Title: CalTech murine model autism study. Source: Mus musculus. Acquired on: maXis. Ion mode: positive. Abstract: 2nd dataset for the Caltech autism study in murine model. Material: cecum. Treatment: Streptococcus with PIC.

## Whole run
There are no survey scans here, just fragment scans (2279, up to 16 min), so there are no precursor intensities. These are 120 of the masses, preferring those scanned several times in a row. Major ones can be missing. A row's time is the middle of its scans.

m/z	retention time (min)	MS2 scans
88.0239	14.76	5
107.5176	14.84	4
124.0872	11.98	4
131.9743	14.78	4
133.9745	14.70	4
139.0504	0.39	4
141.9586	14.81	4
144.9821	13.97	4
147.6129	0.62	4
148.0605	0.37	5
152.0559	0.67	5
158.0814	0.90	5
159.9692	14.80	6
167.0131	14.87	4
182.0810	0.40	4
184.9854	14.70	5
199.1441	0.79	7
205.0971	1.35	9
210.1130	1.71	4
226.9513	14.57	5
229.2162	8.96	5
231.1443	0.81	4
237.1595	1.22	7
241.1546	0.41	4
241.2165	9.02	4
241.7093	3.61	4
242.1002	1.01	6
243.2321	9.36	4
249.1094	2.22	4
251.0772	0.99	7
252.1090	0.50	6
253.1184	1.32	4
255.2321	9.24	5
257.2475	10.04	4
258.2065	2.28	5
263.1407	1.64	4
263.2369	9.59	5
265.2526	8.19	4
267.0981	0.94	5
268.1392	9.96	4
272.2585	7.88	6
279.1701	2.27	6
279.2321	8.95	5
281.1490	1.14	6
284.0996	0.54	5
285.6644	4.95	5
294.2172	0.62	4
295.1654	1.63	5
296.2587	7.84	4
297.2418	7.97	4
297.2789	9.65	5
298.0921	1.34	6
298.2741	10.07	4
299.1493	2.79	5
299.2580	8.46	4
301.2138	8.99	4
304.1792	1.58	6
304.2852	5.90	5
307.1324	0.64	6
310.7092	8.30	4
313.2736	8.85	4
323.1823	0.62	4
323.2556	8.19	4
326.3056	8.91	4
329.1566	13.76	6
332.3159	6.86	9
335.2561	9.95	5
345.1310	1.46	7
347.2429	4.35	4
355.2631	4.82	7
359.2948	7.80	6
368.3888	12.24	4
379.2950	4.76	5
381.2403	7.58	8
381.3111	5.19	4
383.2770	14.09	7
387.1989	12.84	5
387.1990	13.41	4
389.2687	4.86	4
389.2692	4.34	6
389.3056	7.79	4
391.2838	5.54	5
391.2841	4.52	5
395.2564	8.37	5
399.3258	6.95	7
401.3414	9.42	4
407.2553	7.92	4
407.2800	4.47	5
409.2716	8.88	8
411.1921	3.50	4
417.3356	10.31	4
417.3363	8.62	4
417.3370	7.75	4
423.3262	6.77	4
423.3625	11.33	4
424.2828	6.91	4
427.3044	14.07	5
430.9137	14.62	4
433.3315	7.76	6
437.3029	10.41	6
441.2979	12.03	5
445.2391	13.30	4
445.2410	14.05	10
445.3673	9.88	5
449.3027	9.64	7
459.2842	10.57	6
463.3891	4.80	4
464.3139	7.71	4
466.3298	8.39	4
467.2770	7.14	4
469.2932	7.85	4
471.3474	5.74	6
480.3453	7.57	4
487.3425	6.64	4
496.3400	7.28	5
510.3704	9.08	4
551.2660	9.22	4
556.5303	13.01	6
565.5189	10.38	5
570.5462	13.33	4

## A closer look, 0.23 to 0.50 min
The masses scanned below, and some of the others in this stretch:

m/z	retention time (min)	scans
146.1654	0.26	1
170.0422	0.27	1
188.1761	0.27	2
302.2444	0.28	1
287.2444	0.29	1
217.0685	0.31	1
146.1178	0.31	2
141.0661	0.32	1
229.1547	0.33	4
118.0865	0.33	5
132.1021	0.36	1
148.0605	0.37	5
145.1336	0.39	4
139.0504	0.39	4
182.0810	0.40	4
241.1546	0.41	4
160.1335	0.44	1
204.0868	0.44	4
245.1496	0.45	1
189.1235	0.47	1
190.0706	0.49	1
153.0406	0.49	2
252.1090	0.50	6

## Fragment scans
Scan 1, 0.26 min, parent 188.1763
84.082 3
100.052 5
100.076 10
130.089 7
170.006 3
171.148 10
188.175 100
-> Likely N1-Acetylspermidine, CC(=O)NCCCNCCCCN or a close isomer (C9H21N3O, [M+H]+). Confidence 0.71. Class: Carboximidic acids and derivatives.
Fragment ions: 84.082 C5H10N+; 100.076 C5H10NO+ loss of C4H12N2; 171.148 C9H19N2O+ loss of NH3; 188.175 C9H22N3O+ (precursor)
Possible structures for C9H21N3O [M+H]+ (probability): N1-Acetylspermidine, CC(=O)NCCCNCCCCN: 36%; N8-Acetylspermidine, CC(=O)NCCCCNCCCN: 4%; other: 60%

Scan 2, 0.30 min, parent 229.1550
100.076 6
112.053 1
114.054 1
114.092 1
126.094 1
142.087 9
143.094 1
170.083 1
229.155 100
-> Ion C11H21N2O3+, likely [M+H]+ of C11H20N2O3; structure open. Confidence 0.76.
Fragment ions: 100.076 C5H10NO+; 114.054 C5H8NO2+; 114.092 C6H12NO+; 142.087 C7H12NO2+ loss of C4H9NO; 229.155 C11H21N2O3+ (precursor)

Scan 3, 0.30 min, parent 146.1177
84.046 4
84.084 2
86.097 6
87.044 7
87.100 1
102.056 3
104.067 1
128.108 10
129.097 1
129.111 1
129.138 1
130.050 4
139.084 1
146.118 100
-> The ion is C7H16NO2+. This scan alone may not settle the call. Confidence 0.98.
Fragment ions: 86.097 C5H12N+ loss of C2H4O2; 87.044 C4H7O2+ loss of C3H9N; 102.056 C4H8NO2+ loss of C3H8; 128.108 C7H14NO+ loss of H2O; 146.118 C7H16NO2+ (precursor)

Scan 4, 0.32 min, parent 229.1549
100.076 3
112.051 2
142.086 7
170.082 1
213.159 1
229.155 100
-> Ion C11H21N2O3+, likely [M+H]+ of C11H20N2O3; structure open. Confidence 0.94.
Fragment ions: 100.076 C5H10NO+; 142.086 C7H12NO2+ loss of C4H9NO; 170.082 C8H12NO3+ loss of C3H9N; 229.155 C11H21N2O3+ (precursor)

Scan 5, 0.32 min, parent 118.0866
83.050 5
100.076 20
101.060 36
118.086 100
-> The ion is C5H12NO2+. Confidence 1.00.
Fragment ions: 83.050 C5H7O+ loss of H2O + NH3; 100.076 C5H10NO+ loss of H2O; 101.060 C5H9O2+ loss of NH3; 118.086 C5H12NO2+ (precursor)

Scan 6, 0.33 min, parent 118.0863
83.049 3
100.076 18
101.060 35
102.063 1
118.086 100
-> The ion is C5H12NO2+. Confidence 1.00.
Fragment ions: 83.049 C5H7O+ loss of H2O + NH3; 100.076 C5H10NO+ loss of H2O; 101.060 C5H9O2+ loss of NH3; 118.086 C5H12NO2+ (precursor)

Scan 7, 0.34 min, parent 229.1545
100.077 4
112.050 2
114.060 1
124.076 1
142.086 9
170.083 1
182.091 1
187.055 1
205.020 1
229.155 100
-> Ion C11H21N2O3+, likely [M+H]+ of C11H20N2O3; structure open. Confidence 0.75.
Fragment ions: 100.077 C5H10NO+; 124.076 C7H10NO+; 142.086 C7H12NO2+ loss of C4H9NO; 229.155 C11H21N2O3+ (precursor)

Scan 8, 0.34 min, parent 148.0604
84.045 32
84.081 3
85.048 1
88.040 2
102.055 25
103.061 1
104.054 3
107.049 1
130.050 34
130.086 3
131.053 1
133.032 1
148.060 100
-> C5H9NO4, seen as [M+H]+. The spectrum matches glutamic acid, NC(CCC(=O)O)C(=O)O (MSI level 2). Class: Carboxylic acids and derivatives.
Fragment ions: 84.045 C4H6NO+ loss of CH2O2 + H2O; 102.055 C4H8NO2+ loss of CH2O2; 130.050 C5H8NO3+ loss of H2O; 148.060 C5H10NO4+ (precursor)

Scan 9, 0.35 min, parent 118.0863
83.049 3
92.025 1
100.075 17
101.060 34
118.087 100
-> The ion is C5H12NO2+. Confidence 1.00.
Fragment ions: 83.049 C5H7O+ loss of H2O + NH3; 100.075 C5H10NO+ loss of H2O; 101.060 C5H9O2+ loss of NH3; 118.087 C5H12NO2+ (precursor)

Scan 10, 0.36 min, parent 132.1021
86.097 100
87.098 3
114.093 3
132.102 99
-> Ion C6H14NO2+, likely [M+H]+ of C6H13NO2; structure open. Confidence 0.99. Class: Carboxylic acids and derivatives.
Fragment ions: 86.097 C5H12N+ loss of CH2O2; 132.102 C6H14NO2+ (precursor)
Possible structures for C6H13NO2 [M+H]+ (probability): 2-(propylamino)propanoic acid, CCCNC(C)C(=O)O: 8%; Leucine, CC(C)CC(N)C(=O)O: 8%; other: 84%

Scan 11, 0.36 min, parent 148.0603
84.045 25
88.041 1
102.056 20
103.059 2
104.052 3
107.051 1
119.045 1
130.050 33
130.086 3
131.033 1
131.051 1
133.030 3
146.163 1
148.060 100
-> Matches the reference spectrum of glutamic acid. Formula C5H9NO4, ion [M+H]+, structure NC(CCC(=O)O)C(=O)O. Compound class: Organic acids and derivatives / Carboxylic acids and derivatives.
Fragment ions: 84.045 C4H6NO+ loss of CH2O2 + H2O; 102.056 C4H8NO2+ loss of CH2O2; 130.050 C5H8NO3+ loss of H2O; 131.033 C5H7O4+ loss of NH3; 148.060 C5H10NO4+ (precursor)

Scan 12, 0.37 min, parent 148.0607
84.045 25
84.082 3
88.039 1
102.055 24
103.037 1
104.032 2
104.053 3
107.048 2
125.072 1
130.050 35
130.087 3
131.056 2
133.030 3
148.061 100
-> [M+H]+ of C5H9NO4, probably glutamic acid, NC(CCC(=O)O)C(=O)O. Confidence 0.90. Class: Carboxylic acids and derivatives.
Fragment ions: 84.045 C4H6NO+ loss of CH2O2 + H2O; 88.039 C3H6NO2+ loss of C2H4O2; 102.055 C4H8NO2+ loss of CH2O2; 130.050 C5H8NO3+ loss of H2O; 148.061 C5H10NO4+ (precursor)
Possible structures for C5H9NO4 [M+H]+ (probability): glutamic acid, NC(CCC(=O)O)C(=O)O: 90%; other: 10%

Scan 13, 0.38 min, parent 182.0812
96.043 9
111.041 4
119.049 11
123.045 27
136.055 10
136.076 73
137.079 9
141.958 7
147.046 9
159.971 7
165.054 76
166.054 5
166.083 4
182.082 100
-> Best structure, with high confidence: Tyrosine, NC(Cc1ccc(O)cc1)C(=O)O (C9H11NO3, [M+H]+). Confidence 0.91. Class: Carboxylic acids and derivatives. This scan alone may not settle the call.
Fragment ions: 96.043 C5H6NO+ loss of C4H6O2; 119.049 C8H7O+ loss of CH5NO2; 123.045 C7H7O2+ loss of C2H5NO; 136.076 C8H10NO+ tyrosine immonium; 165.054 C9H9O3+ loss of NH3; 182.082 C9H12NO3+ (precursor)
Possible structures for C9H11NO3 [M+H]+ (probability): Tyrosine, NC(Cc1ccc(O)cc1)C(=O)O: 91%; other: 9%

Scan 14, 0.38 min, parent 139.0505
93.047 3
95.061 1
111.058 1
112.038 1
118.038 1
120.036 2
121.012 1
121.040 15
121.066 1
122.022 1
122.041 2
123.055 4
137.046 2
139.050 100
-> Ion C6H7N2O2+, likely [M+H]+ of C6H6N2O2; structure open. This scan alone may not settle the call. Confidence 0.93.
Fragment ions: 95.061 C5H7N2+ loss of CO2; 112.038 C5H6NO2+ loss of HCN; 121.040 C6H5N2O+ loss of H2O
Possible structures for C6H6N2O2 [M+H]+ (probability): 2-aminonicotinic acid, Nc1ncccc1C(=O)O: 29%; Urocanic acid, O=C(O)C=Cc1cnc[nH]1: 6%; 1H-1,3-diazepine-5-carboxylic acid, O=C(O)C1=CN=CNC=C1: 5%; 6-aminonicotinic acid, Nc1ccc(C(=O)O)cn1: 5%; 4-aminonicotinic acid, Nc1ccncc1C(=O)O: 3%; other: 52%

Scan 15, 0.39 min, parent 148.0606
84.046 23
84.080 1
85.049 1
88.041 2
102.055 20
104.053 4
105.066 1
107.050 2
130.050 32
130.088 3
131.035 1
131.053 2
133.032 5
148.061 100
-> glutamic acid, C5H9NO4, [M+H]+, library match (level 2). SMILES NC(CCC(=O)O)C(=O)O. Compound class: Organic acids and derivatives / Carboxylic acids and derivatives.
Fragment ions: 102.055 C4H8NO2+ loss of CH2O2; 130.050 C5H8NO3+ loss of H2O; 131.035 C5H7O4+ loss of NH3; 148.061 C5H10NO4+ (precursor)

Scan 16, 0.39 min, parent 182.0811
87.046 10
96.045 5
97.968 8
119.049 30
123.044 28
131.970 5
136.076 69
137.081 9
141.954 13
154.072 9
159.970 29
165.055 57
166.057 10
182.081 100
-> Best structure, with high confidence: Tyrosine, NC(Cc1ccc(O)cc1)C(=O)O (C9H11NO3, [M+H]+). Confidence 0.91. Class: Carboxylic acids and derivatives. This scan alone may not settle the call.
Fragment ions: 96.045 C5H6NO+ loss of C4H6O2; 119.049 C8H7O+ loss of CH5NO2; 123.044 C7H7O2+ loss of C2H5NO; 136.076 C8H10NO+ tyrosine immonium; 165.055 C9H9O3+ loss of NH3; 182.081 C9H12NO3+ (precursor)
Possible structures for C9H11NO3 [M+H]+ (probability): Tyrosine, NC(Cc1ccc(O)cc1)C(=O)O: 91%; other: 9%

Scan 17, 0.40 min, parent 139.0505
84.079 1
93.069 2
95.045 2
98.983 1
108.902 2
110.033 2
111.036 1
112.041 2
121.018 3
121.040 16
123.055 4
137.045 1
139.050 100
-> Ion C6H7N2O2+, likely [M+H]+ of C6H6N2O2; structure open. Confidence 0.96.
Fragment ions: 121.040 C6H5N2O+ loss of H2O; 139.050 C6H7N2O2+ (precursor)
Possible structures for C6H6N2O2 [M+H]+ (probability): Urocanic acid, O=C(O)C=Cc1cnc[nH]1: 34%; Nicoxamat, O=C(NO)c1cccnc1: 9%; 2-aminonicotinic acid, Nc1ncccc1C(=O)O: 8%; other: 49%

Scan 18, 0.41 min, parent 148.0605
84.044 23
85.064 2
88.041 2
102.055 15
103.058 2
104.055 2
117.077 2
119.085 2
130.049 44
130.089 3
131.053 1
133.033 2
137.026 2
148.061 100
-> Best structure, with high confidence: glutamic acid, NC(CCC(=O)O)C(=O)O (C5H9NO4, [M+H]+). Confidence 0.93. Class: Carboxylic acids and derivatives.
Fragment ions: 84.044 C4H6NO+ loss of CH2O2 + H2O; 102.055 C4H8NO2+ loss of CH2O2; 130.049 C5H8NO3+ loss of H2O; 148.061 C5H10NO4+ (precursor)
Possible structures for C5H9NO4 [M+H]+ (probability): glutamic acid, NC(CCC(=O)O)C(=O)O: 93%; other: 7%

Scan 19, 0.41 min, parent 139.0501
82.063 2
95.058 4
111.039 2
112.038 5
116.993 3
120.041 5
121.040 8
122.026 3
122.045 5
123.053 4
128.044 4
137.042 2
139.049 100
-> Ion C6H7N2O2+, likely [M+H]+ of C6H6N2O2; structure open.

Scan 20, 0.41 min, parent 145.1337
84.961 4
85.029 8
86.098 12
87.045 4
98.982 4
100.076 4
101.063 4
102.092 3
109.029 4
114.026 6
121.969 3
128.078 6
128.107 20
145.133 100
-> Ion C7H17N2O+, likely [M+H]+ of C7H16N2O; structure open.

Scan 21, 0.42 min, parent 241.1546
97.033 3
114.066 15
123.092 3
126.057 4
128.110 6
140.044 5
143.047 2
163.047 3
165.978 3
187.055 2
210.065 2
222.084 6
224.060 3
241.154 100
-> Small ions: 123.092 C7H11N2+.

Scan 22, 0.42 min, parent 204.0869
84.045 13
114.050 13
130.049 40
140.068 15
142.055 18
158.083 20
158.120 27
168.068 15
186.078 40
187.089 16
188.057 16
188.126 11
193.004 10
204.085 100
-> Losses from the precursor: H2O to 186.078. Small ions: 84.045 C4H6NO+.

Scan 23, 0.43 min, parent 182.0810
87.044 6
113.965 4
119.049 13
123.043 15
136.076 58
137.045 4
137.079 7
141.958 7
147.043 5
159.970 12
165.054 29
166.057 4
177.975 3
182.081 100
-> Best structure, with high confidence: Tyrosine, NC(Cc1ccc(O)cc1)C(=O)O (C9H11NO3, [M+H]+). Confidence 0.91. Class: Carboxylic acids and derivatives. This scan alone may not settle the call.
Fragment ions: 87.044 C4H7O2+ loss of C5H5NO; 119.049 C8H7O+ loss of CH5NO2; 123.043 C7H7O2+ loss of C2H5NO; 136.076 C8H10NO+ tyrosine immonium; 147.043 C9H7O2+ loss of H2O + NH3; 165.054 C9H9O3+ loss of NH3; 182.081 C9H12NO3+ (precursor)
Possible structures for C9H11NO3 [M+H]+ (probability): Tyrosine, NC(Cc1ccc(O)cc1)C(=O)O: 91%; other: 9%

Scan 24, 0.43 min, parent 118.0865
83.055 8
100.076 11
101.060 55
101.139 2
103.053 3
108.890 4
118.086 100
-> The ion is C5H12NO2+. Confidence 1.00.
Fragment ions: 100.076 C5H10NO+ loss of H2O; 101.060 C5H9O2+ loss of NH3; 118.086 C5H12NO2+ (precursor)

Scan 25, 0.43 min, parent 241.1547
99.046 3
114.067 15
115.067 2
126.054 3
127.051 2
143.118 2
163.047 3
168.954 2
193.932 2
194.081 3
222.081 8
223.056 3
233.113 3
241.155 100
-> Ion formula probably C12H21N2O3+.

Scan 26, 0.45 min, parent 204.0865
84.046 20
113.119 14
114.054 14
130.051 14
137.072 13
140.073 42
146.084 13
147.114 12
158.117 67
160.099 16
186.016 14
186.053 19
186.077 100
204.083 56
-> No annotation.

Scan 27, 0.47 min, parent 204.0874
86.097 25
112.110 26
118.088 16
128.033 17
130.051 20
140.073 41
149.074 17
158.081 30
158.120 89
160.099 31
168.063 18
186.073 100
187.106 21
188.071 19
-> Ion formula probably C8H14NO5+.

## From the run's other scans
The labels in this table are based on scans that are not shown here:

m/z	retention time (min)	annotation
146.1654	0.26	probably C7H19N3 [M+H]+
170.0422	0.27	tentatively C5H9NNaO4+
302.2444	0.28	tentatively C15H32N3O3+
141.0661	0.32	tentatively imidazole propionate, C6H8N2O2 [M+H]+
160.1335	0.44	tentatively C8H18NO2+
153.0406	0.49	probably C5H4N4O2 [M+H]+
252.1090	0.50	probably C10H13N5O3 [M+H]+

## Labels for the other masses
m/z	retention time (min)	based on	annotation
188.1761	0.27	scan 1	likely N1-Acetylspermidine or an isomer, C9H21N3O [M+H]+
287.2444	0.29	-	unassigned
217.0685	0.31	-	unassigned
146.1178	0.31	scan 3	probably C7H16NO2+
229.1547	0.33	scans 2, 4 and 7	probably C11H20N2O3 [M+H]+
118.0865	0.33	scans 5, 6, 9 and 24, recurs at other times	C5H12NO2+ (perhaps background, or a peak's tail)
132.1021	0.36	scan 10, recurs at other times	probably C6H13NO2 [M+H]+ (perhaps background, or a peak's tail)
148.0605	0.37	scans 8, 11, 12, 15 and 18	putatively glutamic acid, C5H9NO4 [M+H]+
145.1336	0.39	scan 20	probably C7H16N2O [M+H]+
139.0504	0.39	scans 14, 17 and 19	probably C6H6N2O2 [M+H]+
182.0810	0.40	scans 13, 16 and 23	likely Tyrosine, C9H11NO3 [M+H]+
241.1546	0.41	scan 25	tentatively C12H21N2O3+
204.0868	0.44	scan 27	tentatively C8H14NO5+
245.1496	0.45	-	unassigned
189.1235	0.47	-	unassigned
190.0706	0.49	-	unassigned